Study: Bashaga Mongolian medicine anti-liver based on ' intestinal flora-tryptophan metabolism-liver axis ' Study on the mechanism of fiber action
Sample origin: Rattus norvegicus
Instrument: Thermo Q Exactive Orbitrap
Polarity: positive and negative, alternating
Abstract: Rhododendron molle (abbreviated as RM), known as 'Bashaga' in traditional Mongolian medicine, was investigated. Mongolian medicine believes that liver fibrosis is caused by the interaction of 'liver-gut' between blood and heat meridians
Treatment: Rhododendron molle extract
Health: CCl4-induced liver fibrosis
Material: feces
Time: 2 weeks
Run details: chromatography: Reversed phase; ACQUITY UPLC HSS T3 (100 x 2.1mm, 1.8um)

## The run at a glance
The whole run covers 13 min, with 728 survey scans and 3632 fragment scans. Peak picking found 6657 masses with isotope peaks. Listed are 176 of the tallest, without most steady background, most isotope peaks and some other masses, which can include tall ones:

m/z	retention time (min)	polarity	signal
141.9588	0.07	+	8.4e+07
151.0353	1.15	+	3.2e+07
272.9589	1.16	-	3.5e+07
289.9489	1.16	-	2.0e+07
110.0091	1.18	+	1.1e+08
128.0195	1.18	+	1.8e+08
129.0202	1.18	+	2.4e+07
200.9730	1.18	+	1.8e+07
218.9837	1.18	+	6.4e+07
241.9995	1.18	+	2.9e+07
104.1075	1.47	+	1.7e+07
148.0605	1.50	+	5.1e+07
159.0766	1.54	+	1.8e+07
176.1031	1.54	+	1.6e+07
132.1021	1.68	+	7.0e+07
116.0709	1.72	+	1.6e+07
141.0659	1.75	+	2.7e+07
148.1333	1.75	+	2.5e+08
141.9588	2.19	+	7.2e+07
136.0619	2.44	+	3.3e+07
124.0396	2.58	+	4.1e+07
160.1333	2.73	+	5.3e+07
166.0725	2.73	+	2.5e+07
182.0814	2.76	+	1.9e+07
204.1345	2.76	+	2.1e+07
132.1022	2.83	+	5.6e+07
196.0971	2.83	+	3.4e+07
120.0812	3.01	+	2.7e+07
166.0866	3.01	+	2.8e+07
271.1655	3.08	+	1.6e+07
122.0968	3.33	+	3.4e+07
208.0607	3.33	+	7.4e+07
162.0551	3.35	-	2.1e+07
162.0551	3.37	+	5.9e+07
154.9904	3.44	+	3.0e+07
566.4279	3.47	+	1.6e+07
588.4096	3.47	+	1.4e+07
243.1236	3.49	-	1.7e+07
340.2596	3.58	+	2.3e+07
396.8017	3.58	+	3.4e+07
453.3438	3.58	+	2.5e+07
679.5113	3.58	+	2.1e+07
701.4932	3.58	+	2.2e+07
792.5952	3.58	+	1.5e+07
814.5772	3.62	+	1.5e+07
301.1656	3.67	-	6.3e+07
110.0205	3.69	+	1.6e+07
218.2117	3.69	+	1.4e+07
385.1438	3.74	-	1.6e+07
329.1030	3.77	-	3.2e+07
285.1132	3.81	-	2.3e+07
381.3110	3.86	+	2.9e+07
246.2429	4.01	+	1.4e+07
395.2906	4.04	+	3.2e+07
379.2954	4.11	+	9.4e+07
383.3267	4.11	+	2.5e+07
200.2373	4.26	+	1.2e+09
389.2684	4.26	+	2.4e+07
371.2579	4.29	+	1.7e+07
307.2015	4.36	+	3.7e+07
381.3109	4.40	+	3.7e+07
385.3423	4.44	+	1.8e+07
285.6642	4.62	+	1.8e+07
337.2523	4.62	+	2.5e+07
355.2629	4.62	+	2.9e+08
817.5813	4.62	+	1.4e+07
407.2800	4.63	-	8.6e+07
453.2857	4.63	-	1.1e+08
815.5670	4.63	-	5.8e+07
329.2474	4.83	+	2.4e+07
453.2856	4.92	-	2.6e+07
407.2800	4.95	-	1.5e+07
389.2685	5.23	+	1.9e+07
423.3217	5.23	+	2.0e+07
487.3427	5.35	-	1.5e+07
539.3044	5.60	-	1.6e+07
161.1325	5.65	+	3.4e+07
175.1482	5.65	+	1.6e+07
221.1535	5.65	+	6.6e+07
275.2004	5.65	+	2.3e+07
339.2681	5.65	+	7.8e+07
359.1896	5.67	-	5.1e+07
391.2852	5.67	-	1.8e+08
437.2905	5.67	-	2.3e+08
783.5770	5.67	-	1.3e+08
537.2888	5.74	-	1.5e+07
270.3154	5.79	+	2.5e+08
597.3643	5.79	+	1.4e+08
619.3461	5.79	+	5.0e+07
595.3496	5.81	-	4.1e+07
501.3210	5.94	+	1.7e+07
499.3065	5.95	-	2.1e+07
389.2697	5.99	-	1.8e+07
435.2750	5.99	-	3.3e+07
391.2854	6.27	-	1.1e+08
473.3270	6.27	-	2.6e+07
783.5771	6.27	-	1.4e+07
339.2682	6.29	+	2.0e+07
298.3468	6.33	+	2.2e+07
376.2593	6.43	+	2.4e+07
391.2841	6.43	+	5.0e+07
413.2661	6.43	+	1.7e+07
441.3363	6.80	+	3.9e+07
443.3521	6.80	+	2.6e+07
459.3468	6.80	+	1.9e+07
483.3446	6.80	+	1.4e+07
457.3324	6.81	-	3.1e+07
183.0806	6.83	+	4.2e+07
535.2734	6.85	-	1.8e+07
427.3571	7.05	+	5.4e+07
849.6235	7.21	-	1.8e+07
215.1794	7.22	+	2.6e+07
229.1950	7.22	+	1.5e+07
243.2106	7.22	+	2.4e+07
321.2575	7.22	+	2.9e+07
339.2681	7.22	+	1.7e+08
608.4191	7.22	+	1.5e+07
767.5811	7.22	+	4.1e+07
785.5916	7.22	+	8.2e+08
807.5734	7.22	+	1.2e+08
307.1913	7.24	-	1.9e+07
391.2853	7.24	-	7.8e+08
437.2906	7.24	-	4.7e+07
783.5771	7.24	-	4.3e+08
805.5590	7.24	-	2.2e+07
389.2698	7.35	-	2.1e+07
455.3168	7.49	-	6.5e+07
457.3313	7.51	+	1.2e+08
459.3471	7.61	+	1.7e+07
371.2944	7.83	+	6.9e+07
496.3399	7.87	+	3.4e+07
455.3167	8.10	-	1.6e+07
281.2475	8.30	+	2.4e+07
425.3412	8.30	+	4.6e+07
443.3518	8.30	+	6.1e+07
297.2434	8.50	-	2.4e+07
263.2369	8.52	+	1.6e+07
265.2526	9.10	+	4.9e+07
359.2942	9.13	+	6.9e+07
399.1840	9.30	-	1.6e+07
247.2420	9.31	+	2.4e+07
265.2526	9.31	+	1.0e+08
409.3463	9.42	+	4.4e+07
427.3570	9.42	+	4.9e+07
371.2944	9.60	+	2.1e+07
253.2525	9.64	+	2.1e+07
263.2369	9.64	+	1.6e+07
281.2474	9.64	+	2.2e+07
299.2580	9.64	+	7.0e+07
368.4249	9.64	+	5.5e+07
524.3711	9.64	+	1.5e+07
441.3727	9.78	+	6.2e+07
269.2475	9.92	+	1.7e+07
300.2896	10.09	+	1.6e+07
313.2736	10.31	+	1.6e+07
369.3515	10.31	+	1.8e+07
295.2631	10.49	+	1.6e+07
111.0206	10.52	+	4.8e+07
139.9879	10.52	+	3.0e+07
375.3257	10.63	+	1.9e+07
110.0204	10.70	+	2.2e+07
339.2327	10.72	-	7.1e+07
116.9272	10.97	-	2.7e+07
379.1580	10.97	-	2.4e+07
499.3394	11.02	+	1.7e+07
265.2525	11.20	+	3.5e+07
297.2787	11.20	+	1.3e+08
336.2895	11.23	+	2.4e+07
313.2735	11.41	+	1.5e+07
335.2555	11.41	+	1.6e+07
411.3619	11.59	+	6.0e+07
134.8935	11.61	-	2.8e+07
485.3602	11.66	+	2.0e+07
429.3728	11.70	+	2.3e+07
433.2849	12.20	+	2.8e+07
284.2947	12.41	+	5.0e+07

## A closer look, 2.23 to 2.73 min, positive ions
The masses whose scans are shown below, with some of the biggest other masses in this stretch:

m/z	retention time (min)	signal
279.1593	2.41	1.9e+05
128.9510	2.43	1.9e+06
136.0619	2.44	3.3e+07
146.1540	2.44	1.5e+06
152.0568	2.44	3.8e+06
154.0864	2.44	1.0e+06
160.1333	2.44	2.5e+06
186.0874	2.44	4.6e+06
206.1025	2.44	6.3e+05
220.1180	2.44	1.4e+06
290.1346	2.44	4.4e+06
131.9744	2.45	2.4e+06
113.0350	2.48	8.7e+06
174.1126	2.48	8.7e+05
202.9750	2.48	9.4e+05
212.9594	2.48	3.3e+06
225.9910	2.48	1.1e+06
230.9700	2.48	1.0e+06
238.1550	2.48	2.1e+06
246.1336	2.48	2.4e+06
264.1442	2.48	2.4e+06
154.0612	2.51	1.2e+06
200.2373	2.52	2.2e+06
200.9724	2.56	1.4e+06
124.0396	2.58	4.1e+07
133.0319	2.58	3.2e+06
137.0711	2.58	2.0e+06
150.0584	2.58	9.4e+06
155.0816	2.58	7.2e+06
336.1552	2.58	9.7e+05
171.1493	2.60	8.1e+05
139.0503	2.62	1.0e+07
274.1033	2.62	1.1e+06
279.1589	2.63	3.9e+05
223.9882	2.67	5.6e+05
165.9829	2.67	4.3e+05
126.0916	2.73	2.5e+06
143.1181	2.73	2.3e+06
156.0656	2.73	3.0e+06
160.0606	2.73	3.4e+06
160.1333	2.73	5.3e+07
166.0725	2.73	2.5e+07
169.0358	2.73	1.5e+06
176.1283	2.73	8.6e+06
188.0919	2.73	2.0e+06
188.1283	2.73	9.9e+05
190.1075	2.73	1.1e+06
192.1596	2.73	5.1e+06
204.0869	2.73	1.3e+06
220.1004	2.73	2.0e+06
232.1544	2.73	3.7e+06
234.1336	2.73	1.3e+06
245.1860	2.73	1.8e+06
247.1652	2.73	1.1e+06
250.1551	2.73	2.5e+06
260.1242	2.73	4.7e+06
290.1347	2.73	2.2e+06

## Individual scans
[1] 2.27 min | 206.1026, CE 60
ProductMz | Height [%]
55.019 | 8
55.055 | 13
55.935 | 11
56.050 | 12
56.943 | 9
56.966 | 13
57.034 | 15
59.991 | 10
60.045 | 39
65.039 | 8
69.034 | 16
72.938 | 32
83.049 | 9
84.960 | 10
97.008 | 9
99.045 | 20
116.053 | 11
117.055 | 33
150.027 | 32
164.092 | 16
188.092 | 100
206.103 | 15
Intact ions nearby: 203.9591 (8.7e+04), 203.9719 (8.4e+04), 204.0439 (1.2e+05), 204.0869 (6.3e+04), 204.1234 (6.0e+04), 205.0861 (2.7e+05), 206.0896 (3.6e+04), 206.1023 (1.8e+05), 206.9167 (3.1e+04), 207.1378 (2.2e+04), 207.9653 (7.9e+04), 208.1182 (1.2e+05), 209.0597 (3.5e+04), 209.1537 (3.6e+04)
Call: Likely formula C8H15NO5 ([M+H]+, ion C8H16NO5+). (p = 0.80).
Assigned peaks: 55.019 C3H3O+ | 55.055 C4H7+ | 56.050 C3H6N+ | 57.034 C3H5O+ | 60.045 C2H6NO+ | 65.039 C5H5+ | 69.034 C4H5O+ | 83.049 C5H7O+ | 99.045 C5H7O2+ | 117.055 C5H9O3+ | 164.092 C6H14NO4+ | 188.092 C8H14NO4+ | 206.103 C8H16NO5+ (precursor)
Possible structures for C8H15NO5 [M+H]+ (probability): 1-Deoxy-N-acetylglucosamine, CC(=O)NC1COC(CO)C(O)C1O (0.15) | CC(=O)NCC1OC(CO)C(O)C1O (0.14) | something else (0.71)

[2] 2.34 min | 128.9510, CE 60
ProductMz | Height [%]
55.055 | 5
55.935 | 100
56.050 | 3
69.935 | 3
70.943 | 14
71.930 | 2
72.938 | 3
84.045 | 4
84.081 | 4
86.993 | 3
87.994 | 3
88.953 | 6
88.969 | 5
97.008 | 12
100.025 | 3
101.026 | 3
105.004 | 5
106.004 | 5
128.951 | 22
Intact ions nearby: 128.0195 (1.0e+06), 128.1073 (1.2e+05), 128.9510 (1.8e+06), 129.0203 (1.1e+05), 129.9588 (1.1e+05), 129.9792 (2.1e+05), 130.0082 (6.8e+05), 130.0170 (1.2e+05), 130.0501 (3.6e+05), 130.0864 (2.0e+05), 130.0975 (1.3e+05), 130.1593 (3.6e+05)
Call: Reads as inorganic or metal-containing ion. (p = 0.80)

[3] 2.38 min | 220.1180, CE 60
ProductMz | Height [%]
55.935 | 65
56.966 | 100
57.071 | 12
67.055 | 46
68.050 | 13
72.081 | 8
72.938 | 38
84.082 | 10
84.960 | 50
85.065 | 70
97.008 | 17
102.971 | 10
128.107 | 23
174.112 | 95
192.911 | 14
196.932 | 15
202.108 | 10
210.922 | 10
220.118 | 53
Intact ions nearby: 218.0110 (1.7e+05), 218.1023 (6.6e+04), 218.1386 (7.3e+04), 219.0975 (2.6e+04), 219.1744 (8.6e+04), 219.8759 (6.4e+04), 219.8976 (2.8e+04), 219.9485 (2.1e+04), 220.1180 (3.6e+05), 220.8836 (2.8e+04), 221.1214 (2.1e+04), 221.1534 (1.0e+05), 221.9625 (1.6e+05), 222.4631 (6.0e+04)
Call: Likely formula C9H17NO5 ([M+H]+, ion C9H18NO5+).

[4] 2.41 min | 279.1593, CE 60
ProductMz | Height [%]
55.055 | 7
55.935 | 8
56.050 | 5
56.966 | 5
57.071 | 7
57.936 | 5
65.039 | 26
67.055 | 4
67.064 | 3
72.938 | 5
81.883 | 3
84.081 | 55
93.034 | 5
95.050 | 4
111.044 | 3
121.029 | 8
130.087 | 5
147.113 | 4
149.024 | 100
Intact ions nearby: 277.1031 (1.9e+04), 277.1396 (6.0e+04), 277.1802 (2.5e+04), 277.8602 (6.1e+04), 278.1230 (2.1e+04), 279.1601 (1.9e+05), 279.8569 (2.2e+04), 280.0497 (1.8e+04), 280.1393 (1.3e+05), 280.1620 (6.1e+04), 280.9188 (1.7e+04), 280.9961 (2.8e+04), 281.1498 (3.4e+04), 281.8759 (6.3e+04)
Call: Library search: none. Formula: undetermined. Low-mass fragments fit 149.024 C8H5O3+, 121.029 C7H5O2+, 93.034 C6H5O+, 84.081 C5H10N+. Often a marker: 149.024 (phthalate), 84.081 (lysine or pipecolate immonium); isomers are possible.

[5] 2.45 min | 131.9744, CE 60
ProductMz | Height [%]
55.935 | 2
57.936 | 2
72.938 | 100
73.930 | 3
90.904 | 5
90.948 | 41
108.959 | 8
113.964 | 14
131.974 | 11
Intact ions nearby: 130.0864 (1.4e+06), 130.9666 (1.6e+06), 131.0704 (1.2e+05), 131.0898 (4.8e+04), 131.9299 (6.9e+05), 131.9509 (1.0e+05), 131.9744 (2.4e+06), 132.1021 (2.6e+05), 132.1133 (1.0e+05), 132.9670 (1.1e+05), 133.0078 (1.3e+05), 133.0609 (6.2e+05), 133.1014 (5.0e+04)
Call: Reads as inorganic or metal-containing ion. (p = 0.80)

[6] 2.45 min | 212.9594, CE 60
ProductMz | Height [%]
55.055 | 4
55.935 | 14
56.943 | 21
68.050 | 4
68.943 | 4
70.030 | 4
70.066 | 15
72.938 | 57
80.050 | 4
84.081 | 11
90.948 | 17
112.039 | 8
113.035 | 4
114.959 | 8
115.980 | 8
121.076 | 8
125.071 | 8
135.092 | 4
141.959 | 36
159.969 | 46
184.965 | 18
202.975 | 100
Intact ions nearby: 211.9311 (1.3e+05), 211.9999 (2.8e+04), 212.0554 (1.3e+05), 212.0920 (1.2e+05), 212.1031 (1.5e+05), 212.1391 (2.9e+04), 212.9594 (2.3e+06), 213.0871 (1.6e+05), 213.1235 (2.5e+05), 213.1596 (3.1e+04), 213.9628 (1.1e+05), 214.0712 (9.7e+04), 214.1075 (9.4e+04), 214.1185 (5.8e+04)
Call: Reads as inorganic or metal-containing ion. (p = 0.80)

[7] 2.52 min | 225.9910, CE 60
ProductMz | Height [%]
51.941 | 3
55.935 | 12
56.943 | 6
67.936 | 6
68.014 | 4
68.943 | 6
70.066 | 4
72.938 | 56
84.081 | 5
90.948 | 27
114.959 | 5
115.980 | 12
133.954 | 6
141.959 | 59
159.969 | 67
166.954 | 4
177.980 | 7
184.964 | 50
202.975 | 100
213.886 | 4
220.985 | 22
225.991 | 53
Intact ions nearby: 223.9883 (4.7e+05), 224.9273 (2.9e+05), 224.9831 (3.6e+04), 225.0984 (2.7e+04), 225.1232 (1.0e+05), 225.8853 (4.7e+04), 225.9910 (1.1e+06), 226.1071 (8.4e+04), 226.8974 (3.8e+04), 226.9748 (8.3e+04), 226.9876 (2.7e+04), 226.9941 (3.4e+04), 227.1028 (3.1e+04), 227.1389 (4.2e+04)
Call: Reads as inorganic or metal-containing ion. (p = 0.80)

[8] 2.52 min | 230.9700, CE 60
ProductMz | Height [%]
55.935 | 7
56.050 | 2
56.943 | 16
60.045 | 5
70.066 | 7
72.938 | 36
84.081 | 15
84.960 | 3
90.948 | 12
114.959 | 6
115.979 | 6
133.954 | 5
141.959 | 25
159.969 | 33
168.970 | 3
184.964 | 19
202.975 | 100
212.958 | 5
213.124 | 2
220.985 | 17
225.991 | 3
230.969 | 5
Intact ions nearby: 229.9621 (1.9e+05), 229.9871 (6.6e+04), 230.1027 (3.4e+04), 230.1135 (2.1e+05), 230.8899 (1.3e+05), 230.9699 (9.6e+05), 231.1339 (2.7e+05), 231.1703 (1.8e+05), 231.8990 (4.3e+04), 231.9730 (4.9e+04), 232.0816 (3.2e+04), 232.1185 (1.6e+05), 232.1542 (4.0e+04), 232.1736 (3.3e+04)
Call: Reads as inorganic or metal-containing ion. (p = 0.80)

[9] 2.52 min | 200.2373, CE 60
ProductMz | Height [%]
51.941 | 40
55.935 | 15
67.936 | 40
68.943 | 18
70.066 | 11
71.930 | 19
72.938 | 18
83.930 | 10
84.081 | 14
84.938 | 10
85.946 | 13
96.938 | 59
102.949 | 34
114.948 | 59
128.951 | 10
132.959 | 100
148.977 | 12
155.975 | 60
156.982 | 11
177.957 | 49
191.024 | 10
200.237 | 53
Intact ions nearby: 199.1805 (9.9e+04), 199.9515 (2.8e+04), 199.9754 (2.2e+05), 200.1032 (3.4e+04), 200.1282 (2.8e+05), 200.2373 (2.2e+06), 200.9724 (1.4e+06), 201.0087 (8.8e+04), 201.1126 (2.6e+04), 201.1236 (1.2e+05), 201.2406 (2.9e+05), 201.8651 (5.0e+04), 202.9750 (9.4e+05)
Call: Ion formula probably C13H30N+. This spectrum alone may not be enough to confirm it. Some main peaks are unassigned, so the spectrum may be mixed.

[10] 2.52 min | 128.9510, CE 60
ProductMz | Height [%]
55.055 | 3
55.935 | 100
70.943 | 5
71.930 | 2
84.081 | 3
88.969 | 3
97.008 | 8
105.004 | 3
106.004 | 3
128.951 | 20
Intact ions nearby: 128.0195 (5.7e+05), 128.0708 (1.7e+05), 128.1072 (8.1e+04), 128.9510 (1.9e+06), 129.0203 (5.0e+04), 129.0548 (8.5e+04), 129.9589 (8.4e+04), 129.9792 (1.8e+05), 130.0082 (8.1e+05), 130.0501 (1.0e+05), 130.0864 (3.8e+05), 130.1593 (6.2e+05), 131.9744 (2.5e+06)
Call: Likely iron adduct ion: FeC2H3NO2+. (p = 0.97)

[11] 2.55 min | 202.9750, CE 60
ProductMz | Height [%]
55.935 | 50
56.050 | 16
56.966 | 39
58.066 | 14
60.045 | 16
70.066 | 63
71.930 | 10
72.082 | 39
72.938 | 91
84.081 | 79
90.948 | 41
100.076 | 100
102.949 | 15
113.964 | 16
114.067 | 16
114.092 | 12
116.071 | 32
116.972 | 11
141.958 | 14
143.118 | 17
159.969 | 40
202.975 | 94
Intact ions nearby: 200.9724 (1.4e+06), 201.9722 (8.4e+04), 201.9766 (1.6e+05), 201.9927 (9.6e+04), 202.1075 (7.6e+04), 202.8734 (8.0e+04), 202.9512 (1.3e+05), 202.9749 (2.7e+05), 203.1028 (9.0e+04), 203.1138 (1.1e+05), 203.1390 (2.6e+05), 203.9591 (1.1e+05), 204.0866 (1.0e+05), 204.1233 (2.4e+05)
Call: Likely iron adduct ion: FeC4H7N2O4+. (p = 0.93) The spectrum may be mixed.

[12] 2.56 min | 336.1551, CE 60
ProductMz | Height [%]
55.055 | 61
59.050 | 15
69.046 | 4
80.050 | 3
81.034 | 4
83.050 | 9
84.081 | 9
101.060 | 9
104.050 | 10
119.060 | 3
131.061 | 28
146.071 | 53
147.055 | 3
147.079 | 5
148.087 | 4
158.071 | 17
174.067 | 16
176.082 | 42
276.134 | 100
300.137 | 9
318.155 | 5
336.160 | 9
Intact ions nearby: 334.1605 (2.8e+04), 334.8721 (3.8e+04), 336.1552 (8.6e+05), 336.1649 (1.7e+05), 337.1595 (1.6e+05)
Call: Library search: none. Formula: undetermined. Losses from the precursor: C2H4O2 to 276.134. Low-mass fragments fit 174.067 C9H8N3O+, 131.061 C8H7N2+, 104.050 C7H6N+, 101.060 C5H9O2+, 84.081 C5H10N+, 83.050 C5H7O+.

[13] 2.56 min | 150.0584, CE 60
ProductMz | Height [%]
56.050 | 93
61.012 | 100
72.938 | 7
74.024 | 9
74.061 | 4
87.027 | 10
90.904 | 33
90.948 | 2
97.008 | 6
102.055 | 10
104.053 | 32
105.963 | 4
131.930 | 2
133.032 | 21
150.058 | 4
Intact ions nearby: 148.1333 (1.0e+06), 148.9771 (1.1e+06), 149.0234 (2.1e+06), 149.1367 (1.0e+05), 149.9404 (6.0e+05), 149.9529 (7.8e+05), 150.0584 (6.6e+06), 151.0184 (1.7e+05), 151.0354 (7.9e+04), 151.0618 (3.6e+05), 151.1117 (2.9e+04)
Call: Likely Methionine, CSCCC(N)C(=O)O (C5H11NO2S, [M+H]+). (p = 0.90).
Assigned peaks: 56.050 C3H6N+ | 61.012 C2H5S+ | 74.024 C2H4NO2+ | 74.061 C3H8NO+ | 87.027 C4H7S+ | 102.055 C4H8NO2+ | 104.053 C4H10NS+ | 133.032 C5H9O2S+ | 150.058 C5H12NO2S+ (precursor)
Possible structures for C5H11NO2S [M+H]+ (probability): Methionine, CSCCC(N)C(=O)O (0.90) | something else (0.10)

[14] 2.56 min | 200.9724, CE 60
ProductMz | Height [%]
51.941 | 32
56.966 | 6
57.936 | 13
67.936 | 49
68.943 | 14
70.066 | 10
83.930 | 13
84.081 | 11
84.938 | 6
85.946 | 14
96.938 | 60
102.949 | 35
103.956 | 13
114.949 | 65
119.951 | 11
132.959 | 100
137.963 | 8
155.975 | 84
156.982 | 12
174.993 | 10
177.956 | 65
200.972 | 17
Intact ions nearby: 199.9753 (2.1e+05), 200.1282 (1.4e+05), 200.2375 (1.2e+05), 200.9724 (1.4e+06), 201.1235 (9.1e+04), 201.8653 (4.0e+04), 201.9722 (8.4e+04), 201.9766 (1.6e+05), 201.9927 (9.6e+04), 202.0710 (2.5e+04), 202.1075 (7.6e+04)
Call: Reads as inorganic or metal-containing ion. (p = 0.80)

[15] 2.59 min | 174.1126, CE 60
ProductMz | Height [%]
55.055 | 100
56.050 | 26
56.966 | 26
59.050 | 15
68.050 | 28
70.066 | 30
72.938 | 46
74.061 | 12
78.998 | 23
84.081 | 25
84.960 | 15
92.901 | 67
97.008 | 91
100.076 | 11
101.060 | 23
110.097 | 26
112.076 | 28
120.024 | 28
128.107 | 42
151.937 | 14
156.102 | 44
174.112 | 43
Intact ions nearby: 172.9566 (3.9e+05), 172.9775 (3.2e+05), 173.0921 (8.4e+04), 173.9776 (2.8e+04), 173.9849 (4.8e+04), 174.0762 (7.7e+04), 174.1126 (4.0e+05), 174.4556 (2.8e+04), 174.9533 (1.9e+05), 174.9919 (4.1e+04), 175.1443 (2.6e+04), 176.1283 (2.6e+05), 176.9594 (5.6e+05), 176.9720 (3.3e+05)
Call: This mass peaks at the same time as that of scan 3, which has this ion among its fragments, so it may be a piece broken off in the ion source. From this scan alone: Ion formula probably C8H16NO3+. (p = 0.69).
Assigned peaks: 55.055 C4H7+ | 56.050 C3H6N+ | 59.050 C3H7O+ | 68.050 C4H6N+ | 70.066 C4H8N+ | 74.061 C3H8NO+ | 84.081 C5H10N+ | 100.076 C5H10NO+ | 101.060 C5H9O2+ | 110.097 C7H12N+ | 112.076 C6H10NO+ | 128.107 C7H14NO+ | 156.102 C8H14NO2+ | 174.112 C8H16NO3+ (precursor)

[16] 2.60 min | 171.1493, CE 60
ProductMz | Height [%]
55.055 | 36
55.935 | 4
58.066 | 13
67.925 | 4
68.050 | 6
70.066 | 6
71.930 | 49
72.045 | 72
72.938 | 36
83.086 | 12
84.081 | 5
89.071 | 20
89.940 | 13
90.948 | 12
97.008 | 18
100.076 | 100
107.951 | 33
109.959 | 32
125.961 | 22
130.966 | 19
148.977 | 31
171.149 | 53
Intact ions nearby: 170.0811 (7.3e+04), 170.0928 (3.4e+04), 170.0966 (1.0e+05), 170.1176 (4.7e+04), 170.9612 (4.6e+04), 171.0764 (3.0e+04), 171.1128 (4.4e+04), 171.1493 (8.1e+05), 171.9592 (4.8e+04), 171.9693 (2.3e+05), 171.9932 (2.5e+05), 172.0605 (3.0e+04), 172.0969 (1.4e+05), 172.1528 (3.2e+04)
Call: Composition C9H19N2O+; not identified further.

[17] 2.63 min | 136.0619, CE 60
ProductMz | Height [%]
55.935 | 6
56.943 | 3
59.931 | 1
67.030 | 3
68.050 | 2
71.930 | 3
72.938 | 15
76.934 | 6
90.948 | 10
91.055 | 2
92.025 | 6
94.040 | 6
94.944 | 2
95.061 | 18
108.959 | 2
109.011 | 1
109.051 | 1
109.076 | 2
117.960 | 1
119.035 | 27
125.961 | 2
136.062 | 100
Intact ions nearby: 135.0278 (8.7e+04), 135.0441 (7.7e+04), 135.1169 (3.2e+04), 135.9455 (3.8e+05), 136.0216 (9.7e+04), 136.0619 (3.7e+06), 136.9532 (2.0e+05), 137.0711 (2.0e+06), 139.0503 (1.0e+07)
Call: Composition C5H6N5+; not identified further.

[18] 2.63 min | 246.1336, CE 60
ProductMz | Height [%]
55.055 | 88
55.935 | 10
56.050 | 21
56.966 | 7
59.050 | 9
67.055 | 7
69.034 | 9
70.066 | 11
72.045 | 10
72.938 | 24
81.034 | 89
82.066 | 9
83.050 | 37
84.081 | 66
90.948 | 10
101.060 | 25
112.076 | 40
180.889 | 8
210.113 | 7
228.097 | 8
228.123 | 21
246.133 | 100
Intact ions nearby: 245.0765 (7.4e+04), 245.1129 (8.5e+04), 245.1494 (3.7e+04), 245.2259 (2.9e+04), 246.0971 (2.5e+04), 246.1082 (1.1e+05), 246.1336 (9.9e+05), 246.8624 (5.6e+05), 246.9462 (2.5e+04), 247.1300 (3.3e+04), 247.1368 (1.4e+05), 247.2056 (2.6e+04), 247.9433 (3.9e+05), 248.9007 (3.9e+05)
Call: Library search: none. Formula: undetermined. Losses from the precursor: H2O to 228.123, C6H10O5 to 84.081. Low-mass fragments fit 112.076 C6H10NO+, 101.060 C5H9O2+, 84.081 C5H10N+, 83.050 C5H7O+, 82.066 C5H8N+, 81.034 C5H5O+, 69.034 C4H5O+. Often a marker: 84.081 (lysine or pipecolate immonium); isomers are possible.

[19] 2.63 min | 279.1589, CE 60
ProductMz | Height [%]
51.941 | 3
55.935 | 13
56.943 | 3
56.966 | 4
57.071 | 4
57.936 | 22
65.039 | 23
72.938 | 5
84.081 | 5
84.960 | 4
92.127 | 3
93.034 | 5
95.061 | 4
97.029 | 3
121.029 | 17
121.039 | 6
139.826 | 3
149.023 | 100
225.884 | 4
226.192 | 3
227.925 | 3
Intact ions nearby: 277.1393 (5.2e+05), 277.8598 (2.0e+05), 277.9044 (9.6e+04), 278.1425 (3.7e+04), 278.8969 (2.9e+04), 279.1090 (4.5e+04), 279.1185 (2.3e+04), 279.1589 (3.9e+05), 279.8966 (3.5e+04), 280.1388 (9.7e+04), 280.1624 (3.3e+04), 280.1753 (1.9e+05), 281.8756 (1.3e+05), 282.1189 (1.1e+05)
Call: [M+H]+ of C16H22O4; a weak lead is Dibutyl phthalate, CCCCOC(=O)c1ccccc1C(=O)OCCCC or something close to it. (p = 0.58).
Assigned peaks: 65.039 C5H5+ | 93.034 C6H5O+ | 121.029 C7H5O2+ | 149.023 C8H5O3+
Possible structures for C16H22O4 [M+H]+ (probability): Dibutyl phthalate, CCCCOC(=O)c1ccccc1C(=O)OCCCC (0.34) | Octyl hydrogen phthalate, CCCCCCCCOC(=O)c1ccccc1C(=O)O (0.26) | 2-(2-methylheptoxycarbonyl)benzoic acid, CCCCCC(C)COC(=O)c1ccccc1C(=O)O (0.09) | Diisobutyl phthalate, CC(C)COC(=O)c1ccccc1C(=O)OCC(C)C (0.03) | Butyl isobutyl phthalate, CCCCOC(=O)c1ccccc1C(=O)OCC(C)C (0.03) | something else (0.25)

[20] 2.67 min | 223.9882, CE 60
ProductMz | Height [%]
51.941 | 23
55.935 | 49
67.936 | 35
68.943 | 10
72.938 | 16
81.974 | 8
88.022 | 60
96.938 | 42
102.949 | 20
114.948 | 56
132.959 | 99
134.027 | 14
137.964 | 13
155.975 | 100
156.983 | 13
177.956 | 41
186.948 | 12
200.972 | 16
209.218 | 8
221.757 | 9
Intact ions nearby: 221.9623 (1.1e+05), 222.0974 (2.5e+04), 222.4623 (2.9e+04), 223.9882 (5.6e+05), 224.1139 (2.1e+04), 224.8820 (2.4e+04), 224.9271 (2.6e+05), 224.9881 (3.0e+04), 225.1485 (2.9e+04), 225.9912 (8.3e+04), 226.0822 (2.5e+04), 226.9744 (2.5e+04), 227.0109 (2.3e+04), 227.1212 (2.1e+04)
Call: Reads as inorganic or metal-containing ion. (p = 0.80)

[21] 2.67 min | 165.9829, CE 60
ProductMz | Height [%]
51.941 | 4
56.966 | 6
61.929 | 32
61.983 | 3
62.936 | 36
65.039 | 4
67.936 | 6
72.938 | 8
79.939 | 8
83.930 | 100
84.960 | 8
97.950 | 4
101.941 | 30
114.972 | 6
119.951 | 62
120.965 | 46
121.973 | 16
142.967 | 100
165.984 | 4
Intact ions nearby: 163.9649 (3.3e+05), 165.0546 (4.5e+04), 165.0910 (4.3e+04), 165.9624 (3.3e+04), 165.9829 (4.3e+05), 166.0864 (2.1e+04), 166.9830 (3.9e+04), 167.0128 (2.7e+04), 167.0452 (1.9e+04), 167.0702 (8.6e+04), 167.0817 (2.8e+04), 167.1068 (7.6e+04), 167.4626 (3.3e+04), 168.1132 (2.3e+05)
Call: Reads as inorganic or metal-containing ion. (p = 0.80)

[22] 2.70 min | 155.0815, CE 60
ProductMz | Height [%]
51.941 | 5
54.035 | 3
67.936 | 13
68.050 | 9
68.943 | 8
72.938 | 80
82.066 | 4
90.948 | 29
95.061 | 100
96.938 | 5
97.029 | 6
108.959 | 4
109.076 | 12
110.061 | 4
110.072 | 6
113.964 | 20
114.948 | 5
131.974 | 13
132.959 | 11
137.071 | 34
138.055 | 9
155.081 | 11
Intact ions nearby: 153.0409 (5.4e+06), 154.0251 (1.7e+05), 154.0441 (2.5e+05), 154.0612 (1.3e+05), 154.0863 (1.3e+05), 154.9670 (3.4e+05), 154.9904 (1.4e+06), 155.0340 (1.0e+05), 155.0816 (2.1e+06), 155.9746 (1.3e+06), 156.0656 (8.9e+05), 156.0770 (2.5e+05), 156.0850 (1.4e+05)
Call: Composition C7H11N2O2+; not identified further. Another ion of the same compound would help confirm this. Some main peaks are unassigned, so the spectrum may be mixed.

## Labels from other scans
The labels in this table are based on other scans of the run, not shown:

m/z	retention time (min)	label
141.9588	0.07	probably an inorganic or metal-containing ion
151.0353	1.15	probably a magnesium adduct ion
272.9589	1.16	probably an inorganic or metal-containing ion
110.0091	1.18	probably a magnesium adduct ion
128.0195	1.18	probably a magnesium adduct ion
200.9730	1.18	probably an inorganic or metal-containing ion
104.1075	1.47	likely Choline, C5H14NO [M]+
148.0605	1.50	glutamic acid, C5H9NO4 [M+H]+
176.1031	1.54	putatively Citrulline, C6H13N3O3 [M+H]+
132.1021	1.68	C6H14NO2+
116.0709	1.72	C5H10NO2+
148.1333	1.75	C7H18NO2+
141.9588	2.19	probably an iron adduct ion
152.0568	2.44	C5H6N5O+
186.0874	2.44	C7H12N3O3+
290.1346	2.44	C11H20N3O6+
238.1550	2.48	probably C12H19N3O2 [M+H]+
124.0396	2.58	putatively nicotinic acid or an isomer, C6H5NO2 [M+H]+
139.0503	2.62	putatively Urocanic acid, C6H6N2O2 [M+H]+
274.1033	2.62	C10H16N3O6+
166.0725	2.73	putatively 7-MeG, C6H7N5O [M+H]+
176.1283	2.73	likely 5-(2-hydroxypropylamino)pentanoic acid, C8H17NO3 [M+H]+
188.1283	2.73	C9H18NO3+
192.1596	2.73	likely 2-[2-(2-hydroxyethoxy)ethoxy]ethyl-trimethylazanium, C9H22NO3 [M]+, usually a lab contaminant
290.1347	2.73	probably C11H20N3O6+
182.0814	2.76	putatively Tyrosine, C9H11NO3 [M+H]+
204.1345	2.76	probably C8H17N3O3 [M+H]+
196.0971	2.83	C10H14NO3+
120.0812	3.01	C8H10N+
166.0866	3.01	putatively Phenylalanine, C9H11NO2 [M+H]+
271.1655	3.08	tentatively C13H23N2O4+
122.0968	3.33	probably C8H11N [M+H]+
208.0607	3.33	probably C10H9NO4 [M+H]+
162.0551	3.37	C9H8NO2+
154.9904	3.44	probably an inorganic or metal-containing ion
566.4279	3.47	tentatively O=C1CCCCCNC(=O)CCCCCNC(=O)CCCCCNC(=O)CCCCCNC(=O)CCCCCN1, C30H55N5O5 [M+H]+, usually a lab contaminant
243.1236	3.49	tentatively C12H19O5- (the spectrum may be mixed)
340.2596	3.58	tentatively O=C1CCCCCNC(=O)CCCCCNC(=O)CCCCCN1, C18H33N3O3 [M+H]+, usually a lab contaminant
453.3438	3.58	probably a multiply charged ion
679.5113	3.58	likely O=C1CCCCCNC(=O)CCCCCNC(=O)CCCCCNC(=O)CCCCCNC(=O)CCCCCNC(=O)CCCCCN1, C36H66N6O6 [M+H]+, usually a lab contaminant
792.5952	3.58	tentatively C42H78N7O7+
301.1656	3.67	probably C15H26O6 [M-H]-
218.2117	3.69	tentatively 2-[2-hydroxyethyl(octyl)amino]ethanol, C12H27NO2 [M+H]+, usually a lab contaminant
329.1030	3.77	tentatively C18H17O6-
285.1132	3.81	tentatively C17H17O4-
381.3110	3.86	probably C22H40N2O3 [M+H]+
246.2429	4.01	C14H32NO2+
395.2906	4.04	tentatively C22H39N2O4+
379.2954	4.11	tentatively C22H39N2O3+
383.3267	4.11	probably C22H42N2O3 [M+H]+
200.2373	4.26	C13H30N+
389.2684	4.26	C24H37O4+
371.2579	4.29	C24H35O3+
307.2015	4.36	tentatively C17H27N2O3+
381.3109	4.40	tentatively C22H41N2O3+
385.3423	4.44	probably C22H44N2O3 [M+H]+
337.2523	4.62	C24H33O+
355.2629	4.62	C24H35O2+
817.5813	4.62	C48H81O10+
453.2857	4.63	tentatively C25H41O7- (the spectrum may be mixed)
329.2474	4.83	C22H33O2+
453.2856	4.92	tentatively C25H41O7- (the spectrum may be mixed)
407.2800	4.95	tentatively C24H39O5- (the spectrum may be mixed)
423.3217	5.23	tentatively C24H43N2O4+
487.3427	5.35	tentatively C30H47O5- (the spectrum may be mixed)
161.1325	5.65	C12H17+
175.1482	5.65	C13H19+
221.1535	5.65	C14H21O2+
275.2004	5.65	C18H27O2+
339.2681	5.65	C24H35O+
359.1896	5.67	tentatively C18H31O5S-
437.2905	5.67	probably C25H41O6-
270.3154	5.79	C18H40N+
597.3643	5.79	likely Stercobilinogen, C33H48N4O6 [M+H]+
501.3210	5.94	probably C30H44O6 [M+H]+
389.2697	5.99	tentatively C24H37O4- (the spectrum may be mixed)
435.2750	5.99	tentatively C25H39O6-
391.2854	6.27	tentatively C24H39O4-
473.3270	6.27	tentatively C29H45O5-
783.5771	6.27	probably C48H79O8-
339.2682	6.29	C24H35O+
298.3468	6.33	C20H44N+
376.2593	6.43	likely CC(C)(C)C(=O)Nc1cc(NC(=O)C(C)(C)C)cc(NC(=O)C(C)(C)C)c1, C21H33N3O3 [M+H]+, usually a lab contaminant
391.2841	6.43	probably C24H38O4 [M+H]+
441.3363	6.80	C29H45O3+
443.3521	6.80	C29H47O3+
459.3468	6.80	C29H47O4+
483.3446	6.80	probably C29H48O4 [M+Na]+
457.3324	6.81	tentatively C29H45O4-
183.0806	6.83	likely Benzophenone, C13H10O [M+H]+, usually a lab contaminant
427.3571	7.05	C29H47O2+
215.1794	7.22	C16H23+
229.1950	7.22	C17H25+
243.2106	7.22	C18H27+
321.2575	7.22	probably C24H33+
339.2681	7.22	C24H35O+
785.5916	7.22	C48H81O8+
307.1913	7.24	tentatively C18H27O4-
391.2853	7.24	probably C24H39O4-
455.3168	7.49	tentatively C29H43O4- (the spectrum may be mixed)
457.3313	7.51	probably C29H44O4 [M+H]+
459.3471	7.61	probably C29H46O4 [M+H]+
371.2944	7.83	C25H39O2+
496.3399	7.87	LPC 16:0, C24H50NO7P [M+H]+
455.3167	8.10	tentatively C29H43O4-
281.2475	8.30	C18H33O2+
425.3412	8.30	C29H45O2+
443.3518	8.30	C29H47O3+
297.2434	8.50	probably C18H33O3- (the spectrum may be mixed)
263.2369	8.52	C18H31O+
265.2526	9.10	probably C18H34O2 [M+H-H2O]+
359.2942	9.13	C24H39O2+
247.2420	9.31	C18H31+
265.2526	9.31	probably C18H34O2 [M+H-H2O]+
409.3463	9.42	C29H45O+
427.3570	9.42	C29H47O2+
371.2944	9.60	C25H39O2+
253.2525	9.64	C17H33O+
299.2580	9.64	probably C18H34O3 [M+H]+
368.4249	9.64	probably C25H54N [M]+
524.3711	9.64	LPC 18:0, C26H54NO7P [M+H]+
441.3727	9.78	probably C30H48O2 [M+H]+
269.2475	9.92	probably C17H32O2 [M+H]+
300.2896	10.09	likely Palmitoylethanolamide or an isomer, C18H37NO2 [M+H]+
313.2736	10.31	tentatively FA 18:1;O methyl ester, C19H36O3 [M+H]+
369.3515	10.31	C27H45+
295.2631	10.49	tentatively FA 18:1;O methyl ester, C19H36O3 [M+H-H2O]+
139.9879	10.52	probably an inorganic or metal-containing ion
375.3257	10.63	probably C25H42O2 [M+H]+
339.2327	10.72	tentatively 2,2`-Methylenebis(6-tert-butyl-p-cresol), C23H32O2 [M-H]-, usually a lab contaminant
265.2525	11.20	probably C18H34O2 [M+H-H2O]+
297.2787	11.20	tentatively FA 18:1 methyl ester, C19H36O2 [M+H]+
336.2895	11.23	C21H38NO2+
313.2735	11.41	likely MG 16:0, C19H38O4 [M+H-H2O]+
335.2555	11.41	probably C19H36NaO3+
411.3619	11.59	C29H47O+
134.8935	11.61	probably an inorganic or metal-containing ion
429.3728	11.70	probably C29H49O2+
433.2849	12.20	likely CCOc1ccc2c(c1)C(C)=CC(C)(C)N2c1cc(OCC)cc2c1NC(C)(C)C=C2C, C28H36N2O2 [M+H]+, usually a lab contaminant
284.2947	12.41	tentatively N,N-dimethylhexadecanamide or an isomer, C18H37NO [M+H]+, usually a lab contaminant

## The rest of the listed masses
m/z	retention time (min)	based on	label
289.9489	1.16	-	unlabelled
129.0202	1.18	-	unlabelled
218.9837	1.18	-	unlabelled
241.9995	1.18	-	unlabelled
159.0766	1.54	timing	probably [M+H-NH3]+ of the molecule that gives 176.1031 (putatively Citrulline)
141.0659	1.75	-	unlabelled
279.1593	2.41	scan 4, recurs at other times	unlabelled (perhaps background, or a peak's tail)
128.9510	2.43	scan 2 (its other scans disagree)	probably an inorganic or metal-containing ion
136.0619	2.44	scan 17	probably C5H6N5+
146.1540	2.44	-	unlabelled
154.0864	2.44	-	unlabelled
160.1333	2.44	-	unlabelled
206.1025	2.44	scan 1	probably C8H15NO5 [M+H]+
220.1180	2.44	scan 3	probably C9H17NO5 [M+H]+
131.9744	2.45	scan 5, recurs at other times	probably an inorganic or metal-containing ion (perhaps background, or a peak's tail)
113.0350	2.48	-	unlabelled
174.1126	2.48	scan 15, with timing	C8H16NO3+, probably an in-source fragment of the molecule that gives 220.1180 (C9H17NO5)
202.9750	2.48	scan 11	probably an iron adduct ion
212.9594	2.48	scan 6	probably an inorganic or metal-containing ion
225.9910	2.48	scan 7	probably an inorganic or metal-containing ion
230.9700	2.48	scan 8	probably an inorganic or metal-containing ion
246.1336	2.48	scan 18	unlabelled
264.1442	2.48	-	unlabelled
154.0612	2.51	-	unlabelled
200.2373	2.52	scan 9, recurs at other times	tentatively C13H30N+ (the spectrum may be mixed) (perhaps background, or a peak's tail)
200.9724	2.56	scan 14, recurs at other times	probably an inorganic or metal-containing ion (perhaps background, or a peak's tail)
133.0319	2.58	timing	probably [M+H-NH3]+ of the molecule that gives 150.0584 (likely Methionine)
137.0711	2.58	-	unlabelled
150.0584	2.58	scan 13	likely Methionine, C5H11NO2S [M+H]+
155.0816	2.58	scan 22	probably C7H11N2O2+ (the spectrum may be mixed)
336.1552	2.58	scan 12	unlabelled
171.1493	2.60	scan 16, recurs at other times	probably C9H19N2O+ (perhaps background, or a peak's tail)
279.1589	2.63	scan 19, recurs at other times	tentatively Dibutyl phthalate or an isomer, C16H22O4 [M+H]+, usually a lab contaminant (perhaps background, or a peak's tail)
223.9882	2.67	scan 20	probably an inorganic or metal-containing ion
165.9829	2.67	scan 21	probably an inorganic or metal-containing ion
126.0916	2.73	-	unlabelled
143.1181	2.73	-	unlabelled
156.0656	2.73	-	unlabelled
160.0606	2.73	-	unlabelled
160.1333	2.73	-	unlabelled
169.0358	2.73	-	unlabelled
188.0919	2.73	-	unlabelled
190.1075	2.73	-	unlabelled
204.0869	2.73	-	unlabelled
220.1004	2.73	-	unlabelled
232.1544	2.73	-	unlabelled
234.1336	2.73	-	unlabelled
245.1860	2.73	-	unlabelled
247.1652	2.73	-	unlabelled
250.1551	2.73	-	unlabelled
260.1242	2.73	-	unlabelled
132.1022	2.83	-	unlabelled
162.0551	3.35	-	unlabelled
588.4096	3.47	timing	probably [M+Na]+ of the molecule that gives 566.4279 (C30H55N5O5), usually a lab contaminant
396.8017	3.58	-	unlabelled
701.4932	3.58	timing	probably [M+Na]+ of the molecule that gives 679.5113 (C36H66N6O6), usually a lab contaminant
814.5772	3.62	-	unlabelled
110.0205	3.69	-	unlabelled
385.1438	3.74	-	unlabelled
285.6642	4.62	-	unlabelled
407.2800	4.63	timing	probably [M-H]- of the molecule that gives 453.2857 (tentatively C24H40O5)
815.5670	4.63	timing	probably [2M-H]- of the molecule that gives 453.2857 (tentatively C24H40O5)
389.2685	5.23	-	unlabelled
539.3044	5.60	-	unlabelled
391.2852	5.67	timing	probably [M-H]- of the molecule that gives 437.2905 (C24H40O4)
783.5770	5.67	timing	probably [2M-H]- of the molecule that gives 437.2905 (C24H40O4)
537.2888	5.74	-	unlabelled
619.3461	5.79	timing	probably [M+Na]+ of the molecule that gives 597.3643 (likely Stercobilinogen)
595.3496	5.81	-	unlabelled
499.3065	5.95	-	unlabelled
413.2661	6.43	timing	probably [M+Na]+ of the molecule that gives 391.2841 (C24H38O4)
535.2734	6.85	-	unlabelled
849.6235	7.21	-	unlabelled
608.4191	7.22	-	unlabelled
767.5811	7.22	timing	probably [M+H-H2O]+ of the molecule that gives 785.5916 (C48H80O8)
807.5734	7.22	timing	probably [M+Na]+ of the molecule that gives 785.5916 (C48H80O8)
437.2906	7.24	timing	probably [M+HCOO]- of the molecule that gives 391.2853 (C24H40O4)
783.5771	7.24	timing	probably [2M-H]- of the molecule that gives 391.2853 (C24H40O4)
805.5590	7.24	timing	probably [2M+Na-2H]- of the molecule that gives 391.2853 (C24H40O4)
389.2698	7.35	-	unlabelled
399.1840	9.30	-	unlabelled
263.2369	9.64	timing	probably [M+H-2H2O]+ of the molecule that gives 299.2580 (C18H34O3)
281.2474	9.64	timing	probably [M+H-H2O]+ of the molecule that gives 299.2580 (C18H34O3)
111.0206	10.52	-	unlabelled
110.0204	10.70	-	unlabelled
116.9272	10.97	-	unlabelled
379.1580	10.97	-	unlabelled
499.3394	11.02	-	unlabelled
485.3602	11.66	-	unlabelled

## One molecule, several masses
- At 1.54 min, 2 masses probably come from one molecule, putatively Citrulline (C6H13N3O3): 176.1031 [M+H]+ and 159.0766 [M+H-NH3]+.
- At 2.44 min, 2 masses probably come from one molecule, C9H17NO5: 220.1180 [M+H]+ and 174.1126 fragment.
- At 2.58 min, 2 masses probably come from one molecule, likely Methionine (C5H11NO2S): 150.0584 [M+H]+ and 133.0319 [M+H-NH3]+.
- At 3.47 min, 2 masses probably come from one molecule, tentatively O=C1CCCCCNC(=O)CCCCCNC(=O)CCCCCNC(=O)CCCCCNC(=O)CCCCCN1 (C30H55N5O5), usually a lab contaminant: 566.4279 [M+H]+ and 588.4096 [M+Na]+.
- At 3.58 min, 2 masses probably come from one molecule, likely O=C1CCCCCNC(=O)CCCCCNC(=O)CCCCCNC(=O)CCCCCNC(=O)CCCCCNC(=O)CCCCCN1 (C36H66N6O6), usually a lab contaminant: 679.5113 [M+H]+ and 701.4932 [M+Na]+.
- At 4.63 min, 3 masses probably come from one molecule, C24H40O5: 453.2857 [M+HCOO]-, 407.2800 [M-H]- and 815.5670 [2M-H]-.
- At 5.67 min, 3 masses probably come from one molecule, C24H40O4: 437.2905 [M+HCOO]-, 391.2852 [M-H]- and 783.5770 [2M-H]-.
- At 5.79 min, 2 masses probably come from one molecule, likely Stercobilinogen (C33H48N4O6): 597.3643 [M+H]+ and 619.3461 [M+Na]+.
- At 6.43 min, 2 masses probably come from one molecule, C24H38O4: 391.2841 [M+H]+ and 413.2661 [M+Na]+.
- At 7.22 min, 3 masses probably come from one molecule, C48H80O8: 785.5916 [M+H]+, 807.5734 [M+Na]+ and 767.5811 [M+H-H2O]+.
- At 7.24 min, 4 masses probably come from one molecule, C24H40O4: 391.2853 [M-H]-, 437.2906 [M+HCOO]-, 783.5771 [2M-H]- and 805.5590 [2M+Na-2H]-.
- At 9.64 min, 3 masses probably come from one molecule, C18H34O3: 299.2580 [M+H]+, 281.2474 [M+H-H2O]+ and 263.2369 [M+H-2H2O]+.